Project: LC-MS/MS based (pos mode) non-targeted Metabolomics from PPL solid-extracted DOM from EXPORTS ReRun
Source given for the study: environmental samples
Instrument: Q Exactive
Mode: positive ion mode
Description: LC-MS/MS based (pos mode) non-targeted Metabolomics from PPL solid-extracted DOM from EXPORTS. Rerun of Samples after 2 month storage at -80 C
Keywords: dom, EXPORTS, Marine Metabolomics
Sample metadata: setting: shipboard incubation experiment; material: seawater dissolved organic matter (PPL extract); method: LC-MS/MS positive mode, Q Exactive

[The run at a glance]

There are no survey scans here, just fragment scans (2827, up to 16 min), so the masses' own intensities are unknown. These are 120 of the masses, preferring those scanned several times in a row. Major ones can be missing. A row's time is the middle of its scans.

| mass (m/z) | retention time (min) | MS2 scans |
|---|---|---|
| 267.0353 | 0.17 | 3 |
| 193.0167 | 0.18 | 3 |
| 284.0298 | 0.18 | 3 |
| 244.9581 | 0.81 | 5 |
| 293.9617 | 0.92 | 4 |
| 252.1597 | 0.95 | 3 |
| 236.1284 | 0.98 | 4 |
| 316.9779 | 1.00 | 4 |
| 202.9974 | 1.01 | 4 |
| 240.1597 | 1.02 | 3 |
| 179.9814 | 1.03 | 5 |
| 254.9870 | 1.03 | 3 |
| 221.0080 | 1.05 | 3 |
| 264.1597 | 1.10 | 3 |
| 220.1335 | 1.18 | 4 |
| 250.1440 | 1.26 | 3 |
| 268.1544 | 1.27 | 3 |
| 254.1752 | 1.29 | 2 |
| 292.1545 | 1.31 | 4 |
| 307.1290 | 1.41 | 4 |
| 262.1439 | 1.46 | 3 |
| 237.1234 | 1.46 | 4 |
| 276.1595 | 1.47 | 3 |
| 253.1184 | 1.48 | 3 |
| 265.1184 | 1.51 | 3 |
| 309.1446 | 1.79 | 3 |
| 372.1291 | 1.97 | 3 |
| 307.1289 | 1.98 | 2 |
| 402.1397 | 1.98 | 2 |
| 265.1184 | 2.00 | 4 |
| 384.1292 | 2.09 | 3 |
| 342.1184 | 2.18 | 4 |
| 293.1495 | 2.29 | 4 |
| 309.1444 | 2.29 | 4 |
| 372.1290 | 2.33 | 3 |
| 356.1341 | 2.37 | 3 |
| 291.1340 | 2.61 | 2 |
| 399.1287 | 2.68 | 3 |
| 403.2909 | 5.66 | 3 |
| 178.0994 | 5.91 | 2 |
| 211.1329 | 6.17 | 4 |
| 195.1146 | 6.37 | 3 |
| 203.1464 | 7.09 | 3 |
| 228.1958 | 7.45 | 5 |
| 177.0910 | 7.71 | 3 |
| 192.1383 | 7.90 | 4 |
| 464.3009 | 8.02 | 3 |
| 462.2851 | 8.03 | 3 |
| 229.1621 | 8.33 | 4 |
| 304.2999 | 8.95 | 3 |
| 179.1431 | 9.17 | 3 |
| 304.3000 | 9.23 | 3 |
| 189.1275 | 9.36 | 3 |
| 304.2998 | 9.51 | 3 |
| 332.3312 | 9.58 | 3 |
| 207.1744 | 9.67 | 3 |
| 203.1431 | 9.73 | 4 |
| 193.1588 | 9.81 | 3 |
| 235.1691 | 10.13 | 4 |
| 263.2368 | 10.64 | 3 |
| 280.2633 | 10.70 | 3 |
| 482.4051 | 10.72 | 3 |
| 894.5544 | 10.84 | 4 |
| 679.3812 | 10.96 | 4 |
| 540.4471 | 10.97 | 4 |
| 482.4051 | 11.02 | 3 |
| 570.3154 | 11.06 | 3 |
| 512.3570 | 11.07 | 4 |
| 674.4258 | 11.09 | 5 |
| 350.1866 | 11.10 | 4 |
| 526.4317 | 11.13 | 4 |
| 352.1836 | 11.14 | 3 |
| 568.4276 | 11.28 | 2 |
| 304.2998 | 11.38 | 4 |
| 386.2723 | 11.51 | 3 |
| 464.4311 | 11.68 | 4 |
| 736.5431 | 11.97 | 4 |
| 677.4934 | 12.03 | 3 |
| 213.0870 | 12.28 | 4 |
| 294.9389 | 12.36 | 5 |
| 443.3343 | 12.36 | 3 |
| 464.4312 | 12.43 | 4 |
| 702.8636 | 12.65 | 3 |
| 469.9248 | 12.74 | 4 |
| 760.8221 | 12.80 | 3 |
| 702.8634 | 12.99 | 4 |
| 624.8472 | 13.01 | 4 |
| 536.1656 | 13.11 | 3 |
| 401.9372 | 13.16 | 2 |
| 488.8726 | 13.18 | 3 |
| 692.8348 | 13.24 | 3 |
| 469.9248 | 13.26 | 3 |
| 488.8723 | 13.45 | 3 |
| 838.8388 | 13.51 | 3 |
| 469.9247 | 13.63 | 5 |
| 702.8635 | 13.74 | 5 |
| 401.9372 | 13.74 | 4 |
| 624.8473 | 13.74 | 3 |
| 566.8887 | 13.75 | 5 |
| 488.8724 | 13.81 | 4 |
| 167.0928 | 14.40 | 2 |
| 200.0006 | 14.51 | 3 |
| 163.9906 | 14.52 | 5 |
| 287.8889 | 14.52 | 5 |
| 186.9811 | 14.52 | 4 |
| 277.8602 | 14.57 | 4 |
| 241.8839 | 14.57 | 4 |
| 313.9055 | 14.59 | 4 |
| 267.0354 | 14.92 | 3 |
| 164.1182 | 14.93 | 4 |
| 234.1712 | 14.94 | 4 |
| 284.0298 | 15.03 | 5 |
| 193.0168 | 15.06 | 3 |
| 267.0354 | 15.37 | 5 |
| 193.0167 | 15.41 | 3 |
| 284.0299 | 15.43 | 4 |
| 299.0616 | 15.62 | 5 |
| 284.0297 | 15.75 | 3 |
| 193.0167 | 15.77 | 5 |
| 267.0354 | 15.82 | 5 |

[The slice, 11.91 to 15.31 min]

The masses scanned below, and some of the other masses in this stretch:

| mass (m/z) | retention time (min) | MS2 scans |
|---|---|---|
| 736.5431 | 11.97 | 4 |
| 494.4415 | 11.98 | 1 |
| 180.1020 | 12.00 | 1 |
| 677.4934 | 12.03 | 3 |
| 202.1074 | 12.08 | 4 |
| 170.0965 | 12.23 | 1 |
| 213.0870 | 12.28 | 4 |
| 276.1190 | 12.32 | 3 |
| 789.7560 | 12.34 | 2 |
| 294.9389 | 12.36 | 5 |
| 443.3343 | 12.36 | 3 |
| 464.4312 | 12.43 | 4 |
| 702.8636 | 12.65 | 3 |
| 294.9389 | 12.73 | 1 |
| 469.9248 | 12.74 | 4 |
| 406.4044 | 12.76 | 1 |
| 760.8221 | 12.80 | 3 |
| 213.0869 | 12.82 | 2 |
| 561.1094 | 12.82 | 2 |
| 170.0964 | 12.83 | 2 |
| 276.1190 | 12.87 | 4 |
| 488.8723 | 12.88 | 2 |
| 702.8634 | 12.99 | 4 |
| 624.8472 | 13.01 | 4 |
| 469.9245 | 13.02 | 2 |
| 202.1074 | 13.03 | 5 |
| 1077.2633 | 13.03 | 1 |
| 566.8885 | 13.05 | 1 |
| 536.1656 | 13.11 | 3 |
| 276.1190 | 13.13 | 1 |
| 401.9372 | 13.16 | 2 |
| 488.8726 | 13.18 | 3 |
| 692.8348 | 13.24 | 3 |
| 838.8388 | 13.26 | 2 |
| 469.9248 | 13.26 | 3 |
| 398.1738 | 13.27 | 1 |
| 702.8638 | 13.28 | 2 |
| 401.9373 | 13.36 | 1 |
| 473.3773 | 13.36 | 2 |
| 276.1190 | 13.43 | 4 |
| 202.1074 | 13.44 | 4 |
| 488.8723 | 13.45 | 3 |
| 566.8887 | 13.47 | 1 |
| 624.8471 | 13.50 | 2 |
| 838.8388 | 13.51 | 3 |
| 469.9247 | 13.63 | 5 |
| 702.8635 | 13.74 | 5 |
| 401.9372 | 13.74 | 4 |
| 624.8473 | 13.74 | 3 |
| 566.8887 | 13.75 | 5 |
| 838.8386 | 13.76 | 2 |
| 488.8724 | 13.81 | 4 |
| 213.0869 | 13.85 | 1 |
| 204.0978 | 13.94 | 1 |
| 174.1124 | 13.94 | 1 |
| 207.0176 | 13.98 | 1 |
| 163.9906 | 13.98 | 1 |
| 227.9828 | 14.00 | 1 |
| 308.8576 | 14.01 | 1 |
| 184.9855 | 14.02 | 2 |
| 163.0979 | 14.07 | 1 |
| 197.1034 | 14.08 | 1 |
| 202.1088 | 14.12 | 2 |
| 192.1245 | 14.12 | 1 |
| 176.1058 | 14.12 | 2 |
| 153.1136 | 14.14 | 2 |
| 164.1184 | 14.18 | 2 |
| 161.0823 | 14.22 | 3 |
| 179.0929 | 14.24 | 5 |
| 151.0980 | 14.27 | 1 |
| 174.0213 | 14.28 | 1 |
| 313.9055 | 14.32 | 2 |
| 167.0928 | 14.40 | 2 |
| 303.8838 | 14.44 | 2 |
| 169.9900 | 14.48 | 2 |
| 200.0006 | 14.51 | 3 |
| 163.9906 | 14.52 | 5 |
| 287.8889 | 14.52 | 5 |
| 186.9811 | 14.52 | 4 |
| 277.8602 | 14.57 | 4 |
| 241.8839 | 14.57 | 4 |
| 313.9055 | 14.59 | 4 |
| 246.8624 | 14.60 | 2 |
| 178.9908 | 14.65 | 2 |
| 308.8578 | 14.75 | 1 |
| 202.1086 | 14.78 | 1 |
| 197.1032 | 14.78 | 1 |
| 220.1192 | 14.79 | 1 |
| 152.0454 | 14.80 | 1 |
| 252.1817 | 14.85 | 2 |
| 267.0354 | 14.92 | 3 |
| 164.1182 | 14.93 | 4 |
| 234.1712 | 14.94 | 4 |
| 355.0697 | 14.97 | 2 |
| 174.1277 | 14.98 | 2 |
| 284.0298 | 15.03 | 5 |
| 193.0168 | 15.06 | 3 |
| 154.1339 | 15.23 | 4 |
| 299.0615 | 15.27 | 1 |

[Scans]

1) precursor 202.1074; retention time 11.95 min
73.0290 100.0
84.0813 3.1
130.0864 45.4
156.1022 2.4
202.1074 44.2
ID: Ion formula C9H16NO4+; adduct and structure open. Estimated probability 0.99.
Peak assignments: 73.0290 C3H5O2+; 130.0864 C6H12NO2+ loss of C3H4O2; 202.1074 C9H16NO4+ precursor

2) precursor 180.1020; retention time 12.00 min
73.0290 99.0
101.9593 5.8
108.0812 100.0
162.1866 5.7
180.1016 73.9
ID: C10H14NO2+; most likely C10H13NO2 as [M+H]+. No structure assigned. Estimated probability 0.96.
Peak assignments: 73.0290 C3H5O2+; 108.0812 C7H10N+ loss of C3H4O2; 180.1016 C10H14NO2+ precursor

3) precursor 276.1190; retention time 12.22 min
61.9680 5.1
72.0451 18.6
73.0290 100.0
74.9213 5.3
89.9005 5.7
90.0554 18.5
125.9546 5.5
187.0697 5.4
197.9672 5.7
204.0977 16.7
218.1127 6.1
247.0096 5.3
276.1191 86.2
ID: Ion formula C10H18N3O6+; adduct and structure open. Estimated probability 0.96.
Peak assignments: 72.0451 C3H6NO+; 73.0290 C3H5O2+; 90.0554 C3H8NO2+; 204.0977 C7H14N3O4+ loss of C3H4O2; 276.1191 C10H18N3O6+ precursor

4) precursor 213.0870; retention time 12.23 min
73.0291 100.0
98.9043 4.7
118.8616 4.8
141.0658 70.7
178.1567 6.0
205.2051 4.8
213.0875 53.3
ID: Ion formula C9H13N2O4+; adduct and structure open. Estimated probability 0.98.
Peak assignments: 73.0291 C3H5O2+; 141.0658 C6H9N2O2+ loss of C3H4O2; 213.0875 C9H13N2O4+ precursor

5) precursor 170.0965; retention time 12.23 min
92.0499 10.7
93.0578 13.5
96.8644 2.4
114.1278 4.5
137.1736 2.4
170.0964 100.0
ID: Ion formula C12H12N+; adduct and structure open. Estimated probability 1.00.
Peak assignments: 92.0499 C6H6N+ loss of C6H6; 93.0578 C6H7N+•; 170.0964 C12H12N+ precursor

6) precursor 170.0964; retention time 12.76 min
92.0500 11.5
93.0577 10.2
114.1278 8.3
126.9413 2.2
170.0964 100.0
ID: Ion formula C12H12N+; adduct and structure open. Estimated probability 1.00.
Peak assignments: 92.0500 C6H6N+ loss of C6H6; 93.0577 C6H7N+•; 170.0964 C12H12N+ precursor

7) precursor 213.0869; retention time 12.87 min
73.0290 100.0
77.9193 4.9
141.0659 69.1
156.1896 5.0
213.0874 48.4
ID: C9H13N2O4+; most likely C9H12N2O4 as [M+H]+. No structure assigned. Estimated probability 0.92.
Peak assignments: 73.0290 C3H5O2+; 141.0659 C6H9N2O2+ loss of C3H4O2; 213.0874 C9H13N2O4+ precursor

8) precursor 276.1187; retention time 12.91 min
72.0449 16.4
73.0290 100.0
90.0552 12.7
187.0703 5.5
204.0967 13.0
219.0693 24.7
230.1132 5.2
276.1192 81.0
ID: Ion formula C10H18N3O6+; adduct and structure open. Estimated probability 0.96.
Peak assignments: 72.0449 C3H6NO+; 73.0290 C3H5O2+; 90.0552 C3H8NO2+; 230.1132 C9H16N3O4+ loss of CH2O2; 276.1192 C10H18N3O6+ precursor

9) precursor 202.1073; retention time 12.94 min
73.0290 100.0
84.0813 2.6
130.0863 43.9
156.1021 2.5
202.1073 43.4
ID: Ion formula C9H16NO4+; adduct and structure open. Estimated probability 0.99. Likely class: Carboxylic acids and derivatives.
Peak assignments: 73.0290 C3H5O2+; 130.0863 C6H12NO2+ loss of C3H4O2; 202.1073 C9H16NO4+ precursor

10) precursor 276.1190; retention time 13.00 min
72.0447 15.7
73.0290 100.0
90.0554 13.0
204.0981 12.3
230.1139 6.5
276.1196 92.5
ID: Ion formula C10H18N3O6+; adduct and structure open. Estimated probability 0.96.
Peak assignments: 72.0447 C3H6NO+; 73.0290 C3H5O2+; 90.0554 C3H8NO2+; 204.0981 C7H14N3O4+ loss of C3H4O2; 230.1139 C9H16N3O4+ loss of CH2O2; 276.1196 C10H18N3O6+ precursor

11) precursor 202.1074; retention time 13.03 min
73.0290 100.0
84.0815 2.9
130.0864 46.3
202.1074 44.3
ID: Ion formula C9H16NO4+; adduct and structure open. Estimated probability 0.99.
Peak assignments: 73.0290 C3H5O2+; 130.0864 C6H12NO2+ loss of C3H4O2; 202.1074 C9H16NO4+ precursor

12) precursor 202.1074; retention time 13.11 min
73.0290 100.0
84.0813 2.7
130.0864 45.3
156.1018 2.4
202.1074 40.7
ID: Ion formula C9H16NO4+; adduct and structure open. Estimated probability 0.99.
Peak assignments: 73.0290 C3H5O2+; 130.0864 C6H12NO2+ loss of C3H4O2; 202.1074 C9H16NO4+ precursor

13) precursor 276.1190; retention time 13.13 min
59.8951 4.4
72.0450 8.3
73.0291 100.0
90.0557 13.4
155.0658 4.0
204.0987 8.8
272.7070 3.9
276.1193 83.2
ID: Ion formula C10H18N3O6+; adduct and structure open. Estimated probability 0.96.
Peak assignments: 72.0450 C3H6NO+; 73.0291 C3H5O2+; 90.0557 C3H8NO2+; 155.0658 C3H11N2O5+; 204.0987 C7H14N3O4+ loss of C3H4O2; 276.1193 C10H18N3O6+ precursor

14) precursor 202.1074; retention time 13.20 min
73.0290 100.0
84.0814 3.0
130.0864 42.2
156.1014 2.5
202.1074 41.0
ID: Ion formula C9H16NO4+; adduct and structure open. Estimated probability 0.99.
Peak assignments: 73.0290 C3H5O2+; 130.0864 C6H12NO2+ loss of C3H4O2; 202.1074 C9H16NO4+ precursor

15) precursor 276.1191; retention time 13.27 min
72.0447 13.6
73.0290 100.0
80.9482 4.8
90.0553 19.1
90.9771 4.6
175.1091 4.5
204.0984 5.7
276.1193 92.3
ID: Ion formula C10H18N3O6+; adduct and structure open. Estimated probability 0.96.
Peak assignments: 72.0447 C3H6NO+; 73.0290 C3H5O2+; 90.0553 C3H8NO2+; 175.1091 C7H15N2O3+; 204.0984 C7H14N3O4+ loss of C3H4O2; 276.1193 C10H18N3O6+ precursor

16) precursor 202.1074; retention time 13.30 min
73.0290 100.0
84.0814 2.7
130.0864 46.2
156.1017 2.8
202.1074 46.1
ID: Ion formula C9H16NO4+; adduct and structure open. Estimated probability 0.99.
Peak assignments: 73.0290 C3H5O2+; 130.0864 C6H12NO2+ loss of C3H4O2; 202.1074 C9H16NO4+ precursor

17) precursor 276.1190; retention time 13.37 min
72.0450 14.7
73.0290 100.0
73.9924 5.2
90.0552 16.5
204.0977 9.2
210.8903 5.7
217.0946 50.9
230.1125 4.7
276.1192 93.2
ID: Tentative composition C10H18N3O6+. Estimated probability 0.54.
Peak assignments: 72.0450 C3H6NO+; 73.0290 C3H5O2+; 90.0552 C3H8NO2+; 204.0977 C7H14N3O4+ loss of C3H4O2; 276.1192 C10H18N3O6+ precursor

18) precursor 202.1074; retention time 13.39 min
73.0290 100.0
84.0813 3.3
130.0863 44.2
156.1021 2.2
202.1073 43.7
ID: Ion formula C9H16NO4+; adduct and structure open. Estimated probability 0.99. Likely class: Carboxylic acids and derivatives.
Peak assignments: 73.0290 C3H5O2+; 130.0863 C6H12NO2+ loss of C3H4O2; 202.1073 C9H16NO4+ precursor

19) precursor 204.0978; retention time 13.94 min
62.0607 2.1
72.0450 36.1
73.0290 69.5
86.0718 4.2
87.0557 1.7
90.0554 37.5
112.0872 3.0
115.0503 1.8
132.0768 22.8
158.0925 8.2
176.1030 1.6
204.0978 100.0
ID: Tentative composition C7H14N3O4+. Estimated probability 0.82.
Peak assignments: 72.0450 C3H6NO+; 73.0290 C3H5O2+; 86.0718 C3H8N3+; 90.0554 C3H8NO2+; 112.0872 C5H10N3+ loss of C2H4O4; 132.0768 C4H10N3O2+ loss of C3H4O2; 158.0925 C6H12N3O2+ loss of CH2O2; 204.0978 C7H14N3O4+ precursor

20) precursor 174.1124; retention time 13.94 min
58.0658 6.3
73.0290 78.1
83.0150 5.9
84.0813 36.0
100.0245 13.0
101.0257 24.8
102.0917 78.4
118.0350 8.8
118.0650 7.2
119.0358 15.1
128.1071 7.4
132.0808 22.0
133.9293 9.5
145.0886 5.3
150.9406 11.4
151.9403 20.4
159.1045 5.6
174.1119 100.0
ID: Ion formula C8H16NO3+; adduct and structure open. Estimated probability 0.94.
Peak assignments: 58.0658 C3H8N+; 73.0290 C3H5O2+; 84.0813 C5H10N+ loss of C3H6O3; 102.0917 C5H12NO+ loss of C3H4O2; 128.1071 C7H14NO+ loss of CH2O2; 174.1119 C8H16NO3+ precursor

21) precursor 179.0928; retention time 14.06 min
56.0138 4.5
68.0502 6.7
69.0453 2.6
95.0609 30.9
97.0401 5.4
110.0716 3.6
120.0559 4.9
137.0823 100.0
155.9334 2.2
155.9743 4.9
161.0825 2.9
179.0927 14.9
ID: Ion formula C8H11N4O+; adduct and structure open. Estimated probability 1.00.
Peak assignments: 56.0138 C2H2NO+; 68.0502 C4H6N+; 95.0609 C5H7N2+ loss of C3H4N2O; 97.0401 C4H5N2O+ loss of C4H6N2; 120.0559 C6H6N3+ loss of C2H5NO; 137.0823 C6H9N4+ loss of C2H2O; 179.0927 C8H11N4O+ precursor

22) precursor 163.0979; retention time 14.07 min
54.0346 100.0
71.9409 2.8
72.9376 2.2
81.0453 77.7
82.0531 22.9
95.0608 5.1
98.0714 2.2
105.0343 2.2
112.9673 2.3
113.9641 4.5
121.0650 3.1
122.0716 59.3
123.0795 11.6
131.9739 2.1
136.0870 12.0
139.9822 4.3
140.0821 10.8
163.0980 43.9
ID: Ion formula C8H11N4+; adduct and structure open. Estimated probability 1.00.
Peak assignments: 54.0346 C3H4N+; 81.0453 C4H5N2+ loss of C4H6N2; 95.0608 C5H7N2+ loss of C3H4N2; 122.0716 C6H8N3+ loss of C2H3N; 123.0795 C6H9N3+•; 136.0870 C7H10N3+ loss of HCN; 163.0980 C8H11N4+ precursor

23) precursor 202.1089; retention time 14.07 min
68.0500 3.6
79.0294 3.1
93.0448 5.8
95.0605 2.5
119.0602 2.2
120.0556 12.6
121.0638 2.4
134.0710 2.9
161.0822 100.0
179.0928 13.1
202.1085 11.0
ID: Ion formula C10H12N5+; adduct and structure open. Estimated probability 0.99.
Peak assignments: 93.0448 C5H5N2+; 120.0556 C6H6N3+ loss of C4H6N2; 161.0822 C8H9N4+ loss of C2H3N; 202.1085 C10H12N5+ precursor

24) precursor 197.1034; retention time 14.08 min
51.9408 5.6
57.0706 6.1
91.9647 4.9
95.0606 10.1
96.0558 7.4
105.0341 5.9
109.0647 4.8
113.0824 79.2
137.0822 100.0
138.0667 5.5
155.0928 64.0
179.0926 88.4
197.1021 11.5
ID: C8H13N4O2+; most likely C8H12N4O2 as [M+H]+. No structure assigned. Estimated probability 0.99.
Peak assignments: 57.0706 C4H9+; 95.0606 C5H7N2+; 96.0558 C4H6N3+; 113.0824 C4H9N4+ loss of C4H4O2; 137.0822 C6H9N4+ loss of C2H4O2; 138.0667 C6H8N3O+ loss of C2H5NO; 155.0928 C6H11N4O+ loss of C2H2O; 179.0926 C8H11N4O+ loss of H2O; 197.1021 C8H13N4O2+ precursor

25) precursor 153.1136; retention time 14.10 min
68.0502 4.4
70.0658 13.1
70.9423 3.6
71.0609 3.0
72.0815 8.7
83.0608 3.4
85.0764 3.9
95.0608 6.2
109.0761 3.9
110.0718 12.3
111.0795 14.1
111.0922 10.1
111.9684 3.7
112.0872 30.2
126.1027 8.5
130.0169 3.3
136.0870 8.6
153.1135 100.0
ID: Ion formula C7H13N4+; adduct and structure open. Estimated probability 0.99.
Peak assignments: 68.0502 C4H6N+ loss of C3H7N3; 70.0658 C4H8N+ loss of C3H5N3; 71.0609 C3H7N2+ loss of C4H6N2; 72.0815 C4H10N+ loss of C3H3N3; 83.0608 C4H7N2+ loss of C3H6N2; 85.0764 C4H9N2+ loss of C3H4N2; 95.0608 C5H7N2+ loss of C2H6N2; 109.0761 C6H9N2+ loss of CH4N2; 110.0718 C5H8N3+ loss of C2H5N; 111.0922 C6H11N2+ loss of CH2N2; 112.0872 C5H10N3+ loss of C2H3N; 126.1027 C6H12N3+ loss of HCN; 136.0870 C7H10N3+ loss of NH3; 153.1135 C7H13N4+ precursor

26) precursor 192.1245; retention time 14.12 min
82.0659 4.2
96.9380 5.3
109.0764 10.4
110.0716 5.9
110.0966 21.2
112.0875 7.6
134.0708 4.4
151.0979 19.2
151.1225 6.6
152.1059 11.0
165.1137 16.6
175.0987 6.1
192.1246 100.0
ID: Ion formula C9H14N5+; adduct and structure open. Estimated probability 1.00.
Peak assignments: 82.0659 C5H8N+; 109.0764 C6H9N2+ loss of C3H5N3; 110.0716 C5H8N3+ loss of C4H6N2; 110.0966 C7H12N+ loss of C2H2N4; 112.0875 C5H10N3+ loss of C4H4N2; 134.0708 C7H8N3+ loss of C2H6N2; 151.0979 C7H11N4+ loss of C2H3N; 152.1059 C7H12N4+•; 165.1137 C8H13N4+ loss of HCN; 175.0987 C9H11N4+ loss of NH3; 192.1246 C9H14N5+ precursor

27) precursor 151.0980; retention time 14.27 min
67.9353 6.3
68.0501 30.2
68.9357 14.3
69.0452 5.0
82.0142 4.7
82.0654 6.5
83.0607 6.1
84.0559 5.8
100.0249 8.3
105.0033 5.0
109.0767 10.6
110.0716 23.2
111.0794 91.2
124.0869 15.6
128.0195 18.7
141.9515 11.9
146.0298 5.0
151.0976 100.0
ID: Ion formula C7H11N4+; adduct and structure open. Estimated probability 0.94.
Peak assignments: 68.0501 C4H6N+ loss of C3H5N3; 69.0452 C3H5N2+ loss of C4H6N2; 82.0654 C5H8N+ loss of C2H3N3; 83.0607 C4H7N2+ loss of C3H4N2; 84.0559 C3H6N3+ loss of C4H5N; 109.0767 C6H9N2+ loss of CH2N2; 110.0716 C5H8N3+ loss of C2H3N; 124.0869 C6H10N3+ loss of HCN; 151.0976 C7H11N4+ precursor

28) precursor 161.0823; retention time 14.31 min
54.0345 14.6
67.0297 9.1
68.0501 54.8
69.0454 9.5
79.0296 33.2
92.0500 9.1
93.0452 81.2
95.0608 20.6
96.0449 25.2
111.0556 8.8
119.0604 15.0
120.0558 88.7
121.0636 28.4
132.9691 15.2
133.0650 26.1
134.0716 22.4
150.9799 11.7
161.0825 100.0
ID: Ion formula C8H9N4+; adduct and structure open. Estimated probability 1.00.
Peak assignments: 54.0345 C3H4N+; 67.0297 C3H3N2+ loss of C5H6N2; 68.0501 C4H6N+ loss of C4H3N3; 69.0454 C3H5N2+ loss of C5H4N2; 79.0296 C4H3N2+ loss of C4H6N2; 92.0500 C6H6N+ loss of C2H3N3; 93.0452 C5H5N2+ loss of C3H4N2; 95.0608 C5H7N2+ loss of C3H2N2; 119.0604 C7H7N2+ loss of CH2N2; 120.0558 C6H6N3+ loss of C2H3N; 121.0636 C6H7N3+•; 134.0716 C7H8N3+ loss of HCN; 161.0825 C8H9N4+ precursor

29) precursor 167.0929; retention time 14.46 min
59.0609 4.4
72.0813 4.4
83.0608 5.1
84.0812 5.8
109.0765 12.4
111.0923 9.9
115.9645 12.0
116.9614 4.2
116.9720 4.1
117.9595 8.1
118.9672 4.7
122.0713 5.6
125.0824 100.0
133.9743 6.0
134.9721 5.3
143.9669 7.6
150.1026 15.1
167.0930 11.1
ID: C7H11N4O+; most likely C7H10N4O as [M+H]+. No structure assigned. Estimated probability 0.90.
Peak assignments: 59.0609 C2H7N2+; 72.0813 C4H10N+ loss of C3HN3O; 83.0608 C4H7N2+ loss of C3H4N2O; 84.0812 C5H10N+ loss of C2HN3O; 109.0765 C6H9N2+ loss of CH2N2O; 111.0923 C6H11N2+ loss of CN2O; 122.0713 C6H8N3+ loss of CH3NO; 125.0824 C5H9N4+ loss of C2H2O; 167.0930 C7H11N4O+ precursor

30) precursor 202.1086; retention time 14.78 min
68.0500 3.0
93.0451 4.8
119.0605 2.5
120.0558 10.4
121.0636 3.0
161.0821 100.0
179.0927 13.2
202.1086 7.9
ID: Ion formula C10H12N5+; adduct and structure open. Estimated probability 1.00.
Peak assignments: 93.0451 C5H5N2+; 120.0558 C6H6N3+ loss of C4H6N2; 161.0821 C8H9N4+ loss of C2H3N; 202.1086 C10H12N5+ precursor

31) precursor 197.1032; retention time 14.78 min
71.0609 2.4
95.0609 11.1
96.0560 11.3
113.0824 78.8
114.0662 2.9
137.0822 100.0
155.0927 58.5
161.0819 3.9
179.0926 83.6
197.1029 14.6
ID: C8H13N4O2+; most likely C8H12N4O2 as [M+H]+. No structure assigned. Estimated probability 0.99.
Peak assignments: 95.0609 C5H7N2+; 96.0560 C4H6N3+; 113.0824 C4H9N4+ loss of C4H4O2; 137.0822 C6H9N4+ loss of C2H4O2; 155.0927 C6H11N4O+ loss of C2H2O; 179.0926 C8H11N4O+ loss of H2O; 197.1029 C8H13N4O2+ precursor

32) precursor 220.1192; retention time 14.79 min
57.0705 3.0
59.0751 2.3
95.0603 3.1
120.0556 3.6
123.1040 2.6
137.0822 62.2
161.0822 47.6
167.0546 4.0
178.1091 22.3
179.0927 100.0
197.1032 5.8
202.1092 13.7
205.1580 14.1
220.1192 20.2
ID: Tentative composition C10H14N5O+. Estimated probability 0.64.
Peak assignments: 137.0822 C6H9N4+ loss of C4H5NO; 161.0822 C8H9N4+ loss of C2H5NO; 178.1091 C8H12N5+ loss of C2H2O; 179.0927 C8H11N4O+ loss of C2H3N; 202.1092 C10H12N5+ loss of H2O; 220.1192 C10H14N5O+ precursor

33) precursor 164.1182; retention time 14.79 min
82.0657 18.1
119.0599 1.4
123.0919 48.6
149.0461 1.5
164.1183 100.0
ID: Ion formula C9H14N3+; adduct and structure open. Estimated probability 0.99.
Peak assignments: 82.0657 C5H8N+ loss of C4H6N2; 123.0919 C7H11N2+ loss of C2H3N; 164.1183 C9H14N3+ precursor

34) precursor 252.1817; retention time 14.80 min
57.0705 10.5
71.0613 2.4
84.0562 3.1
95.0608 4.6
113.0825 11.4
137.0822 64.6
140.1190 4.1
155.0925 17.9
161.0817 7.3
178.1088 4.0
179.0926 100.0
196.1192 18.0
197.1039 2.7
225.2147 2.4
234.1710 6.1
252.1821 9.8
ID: C12H22N5O+; most likely C12H21N5O as [M+H]+. No structure assigned. Estimated probability 0.96.
Peak assignments: 57.0705 C4H9+; 95.0608 C5H7N2+; 113.0825 C4H9N4+; 137.0822 C6H9N4+; 140.1190 C7H14N3+; 155.0925 C6H11N4O+ loss of C6H11N; 179.0926 C8H11N4O+ loss of C4H11N; 196.1192 C8H14N5O+ loss of C4H8; 234.1710 C12H20N5+ loss of H2O; 252.1821 C12H22N5O+ precursor

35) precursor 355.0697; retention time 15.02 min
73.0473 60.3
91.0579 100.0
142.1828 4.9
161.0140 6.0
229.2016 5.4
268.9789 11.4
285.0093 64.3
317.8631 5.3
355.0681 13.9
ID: Likely siloxane background ion. Estimated probability 0.95.

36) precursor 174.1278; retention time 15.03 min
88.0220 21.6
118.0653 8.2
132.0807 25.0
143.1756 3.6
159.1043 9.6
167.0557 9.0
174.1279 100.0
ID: [M+H]+ of C12H15N, probably 2,2,4-Trimethyl-1,2-dihydroquinoline, CC1=CC(C)(C)Nc2ccccc21. Estimated probability 0.70.
Ranked candidates for C12H15N [M+H]+: 2,2,4-Trimethyl-1,2-dihydroquinoline, CC1=CC(C)(C)Nc2ccccc21 (70%); none of these (30%)
Peak assignments: 118.0653 C8H8N+ loss of C4H8; 132.0807 C9H10N+ loss of C3H6; 159.1043 C11H13N+•; 174.1279 C12H16N+ precursor

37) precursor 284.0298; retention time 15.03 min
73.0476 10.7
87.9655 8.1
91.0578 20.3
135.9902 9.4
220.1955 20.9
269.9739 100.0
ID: Likely inorganic or metal-containing ion. A better scan would help confirm this. Estimated probability 0.78.

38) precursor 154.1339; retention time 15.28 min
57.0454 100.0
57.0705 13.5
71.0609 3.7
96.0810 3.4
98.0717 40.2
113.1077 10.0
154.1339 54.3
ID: C8H16N3+; most likely C8H15N3 as [M+H]+. No structure assigned. Estimated probability 0.90.
Peak assignments: 57.0454 C2H5N2+ loss of C6H11N; 57.0705 C4H9+ loss of C4H7N3; 98.0717 C4H8N3+ loss of C4H8; 113.1077 C6H13N2+ loss of C2H3N; 154.1339 C8H16N3+ precursor

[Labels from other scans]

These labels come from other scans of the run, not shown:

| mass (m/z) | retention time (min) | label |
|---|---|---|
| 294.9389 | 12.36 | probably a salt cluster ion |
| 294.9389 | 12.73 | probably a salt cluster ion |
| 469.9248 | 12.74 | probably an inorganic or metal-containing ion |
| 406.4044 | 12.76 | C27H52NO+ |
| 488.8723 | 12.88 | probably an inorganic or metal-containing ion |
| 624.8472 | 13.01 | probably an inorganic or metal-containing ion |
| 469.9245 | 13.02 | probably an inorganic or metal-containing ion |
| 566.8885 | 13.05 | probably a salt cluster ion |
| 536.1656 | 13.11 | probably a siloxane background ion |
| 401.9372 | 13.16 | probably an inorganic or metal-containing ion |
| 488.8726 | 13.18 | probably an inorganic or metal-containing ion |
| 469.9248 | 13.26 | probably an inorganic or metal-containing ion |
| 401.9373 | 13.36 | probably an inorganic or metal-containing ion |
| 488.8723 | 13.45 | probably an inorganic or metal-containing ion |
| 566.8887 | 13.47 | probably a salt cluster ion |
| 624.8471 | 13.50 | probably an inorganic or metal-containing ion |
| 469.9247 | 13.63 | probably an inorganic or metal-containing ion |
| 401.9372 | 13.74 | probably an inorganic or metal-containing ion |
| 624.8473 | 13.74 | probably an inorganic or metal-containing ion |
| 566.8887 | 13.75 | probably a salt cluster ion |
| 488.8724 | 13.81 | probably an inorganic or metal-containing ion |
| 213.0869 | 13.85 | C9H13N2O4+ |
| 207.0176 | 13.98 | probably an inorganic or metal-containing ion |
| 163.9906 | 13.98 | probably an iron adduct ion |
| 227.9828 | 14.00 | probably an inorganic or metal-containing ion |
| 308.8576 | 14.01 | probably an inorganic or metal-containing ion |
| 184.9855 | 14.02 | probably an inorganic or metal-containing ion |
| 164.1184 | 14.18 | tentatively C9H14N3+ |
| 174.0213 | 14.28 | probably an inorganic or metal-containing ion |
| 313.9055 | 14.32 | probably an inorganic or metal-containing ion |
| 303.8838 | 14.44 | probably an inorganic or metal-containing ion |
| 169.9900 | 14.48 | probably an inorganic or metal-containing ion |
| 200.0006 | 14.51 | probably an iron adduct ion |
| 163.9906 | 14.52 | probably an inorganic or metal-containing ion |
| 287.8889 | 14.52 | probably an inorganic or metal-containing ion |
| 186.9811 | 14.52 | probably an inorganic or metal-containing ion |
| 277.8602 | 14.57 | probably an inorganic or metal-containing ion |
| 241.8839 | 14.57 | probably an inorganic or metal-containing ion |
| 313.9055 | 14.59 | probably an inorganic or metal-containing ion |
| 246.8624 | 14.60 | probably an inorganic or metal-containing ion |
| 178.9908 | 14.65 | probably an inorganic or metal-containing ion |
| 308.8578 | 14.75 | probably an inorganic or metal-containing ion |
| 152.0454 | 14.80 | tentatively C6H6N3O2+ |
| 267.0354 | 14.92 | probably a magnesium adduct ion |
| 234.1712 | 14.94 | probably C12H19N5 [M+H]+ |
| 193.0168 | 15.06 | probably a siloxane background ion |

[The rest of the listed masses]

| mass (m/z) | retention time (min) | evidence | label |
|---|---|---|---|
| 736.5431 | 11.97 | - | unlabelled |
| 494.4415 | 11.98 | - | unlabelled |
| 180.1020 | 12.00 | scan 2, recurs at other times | probably C10H13NO2 [M+H]+ (perhaps background, or a peak's tail) |
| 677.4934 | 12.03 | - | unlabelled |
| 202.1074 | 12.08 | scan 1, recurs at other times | C9H16NO4+ (perhaps background, or a peak's tail) |
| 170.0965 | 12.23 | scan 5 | C12H12N+ |
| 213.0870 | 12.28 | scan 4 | C9H13N2O4+ |
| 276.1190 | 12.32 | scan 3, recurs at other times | C10H18N3O6+ (perhaps background, or a peak's tail) |
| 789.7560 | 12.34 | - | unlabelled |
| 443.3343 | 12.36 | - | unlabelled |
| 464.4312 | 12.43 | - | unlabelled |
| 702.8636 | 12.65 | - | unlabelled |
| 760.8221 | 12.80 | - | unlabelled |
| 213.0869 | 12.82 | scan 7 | probably C9H12N2O4 [M+H]+ |
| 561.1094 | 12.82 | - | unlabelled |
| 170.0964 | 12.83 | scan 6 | C12H12N+ |
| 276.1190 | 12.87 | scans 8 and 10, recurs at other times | C10H18N3O6+ (perhaps background, or a peak's tail) |
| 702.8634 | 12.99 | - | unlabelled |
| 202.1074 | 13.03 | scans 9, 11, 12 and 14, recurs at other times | C9H16NO4+ (perhaps background, or a peak's tail) |
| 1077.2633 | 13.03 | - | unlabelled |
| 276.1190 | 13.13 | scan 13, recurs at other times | C10H18N3O6+ (perhaps background, or a peak's tail) |
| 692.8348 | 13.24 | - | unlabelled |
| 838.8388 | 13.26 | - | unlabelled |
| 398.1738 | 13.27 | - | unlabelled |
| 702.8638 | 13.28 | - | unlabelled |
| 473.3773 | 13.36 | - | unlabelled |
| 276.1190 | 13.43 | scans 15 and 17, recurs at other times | C10H18N3O6+ (perhaps background, or a peak's tail) |
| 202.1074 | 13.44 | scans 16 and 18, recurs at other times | C9H16NO4+ (perhaps background, or a peak's tail) |
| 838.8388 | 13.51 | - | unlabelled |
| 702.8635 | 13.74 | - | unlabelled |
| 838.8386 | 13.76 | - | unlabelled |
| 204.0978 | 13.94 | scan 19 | tentatively C7H14N3O4+ |
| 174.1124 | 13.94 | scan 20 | C8H16NO3+ |
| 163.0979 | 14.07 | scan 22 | C8H11N4+ |
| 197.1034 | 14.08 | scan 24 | probably C8H12N4O2 [M+H]+ |
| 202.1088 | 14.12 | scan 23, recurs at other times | C10H12N5+ (perhaps background, or a peak's tail) |
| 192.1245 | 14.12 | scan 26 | C9H14N5+ |
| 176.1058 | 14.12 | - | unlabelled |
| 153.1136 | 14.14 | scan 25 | C7H13N4+ |
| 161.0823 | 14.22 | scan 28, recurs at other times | C8H9N4+ (perhaps background, or a peak's tail) |
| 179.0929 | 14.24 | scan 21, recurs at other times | C8H11N4O+ (perhaps background, or a peak's tail) |
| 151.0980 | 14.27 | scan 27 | C7H11N4+ |
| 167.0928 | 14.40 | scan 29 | probably C7H10N4O [M+H]+ |
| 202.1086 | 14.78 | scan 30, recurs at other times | C10H12N5+ (perhaps background, or a peak's tail) |
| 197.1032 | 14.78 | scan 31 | probably C8H12N4O2 [M+H]+ |
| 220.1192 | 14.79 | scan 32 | tentatively C10H14N5O+ |
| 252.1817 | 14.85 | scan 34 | probably C12H21N5O [M+H]+ |
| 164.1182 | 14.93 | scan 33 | C9H14N3+ |
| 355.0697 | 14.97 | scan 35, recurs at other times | probably a siloxane background ion (perhaps background, or a peak's tail) |
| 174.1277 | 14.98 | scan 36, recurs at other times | likely 2,2,4-Trimethyl-1,2-dihydroquinoline, C12H15N [M+H]+, usually a lab contaminant (perhaps background, or a peak's tail) |
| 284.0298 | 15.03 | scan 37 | probably an inorganic or metal-containing ion |
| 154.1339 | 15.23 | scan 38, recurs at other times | probably C8H15N3 [M+H]+ (perhaps background, or a peak's tail) |
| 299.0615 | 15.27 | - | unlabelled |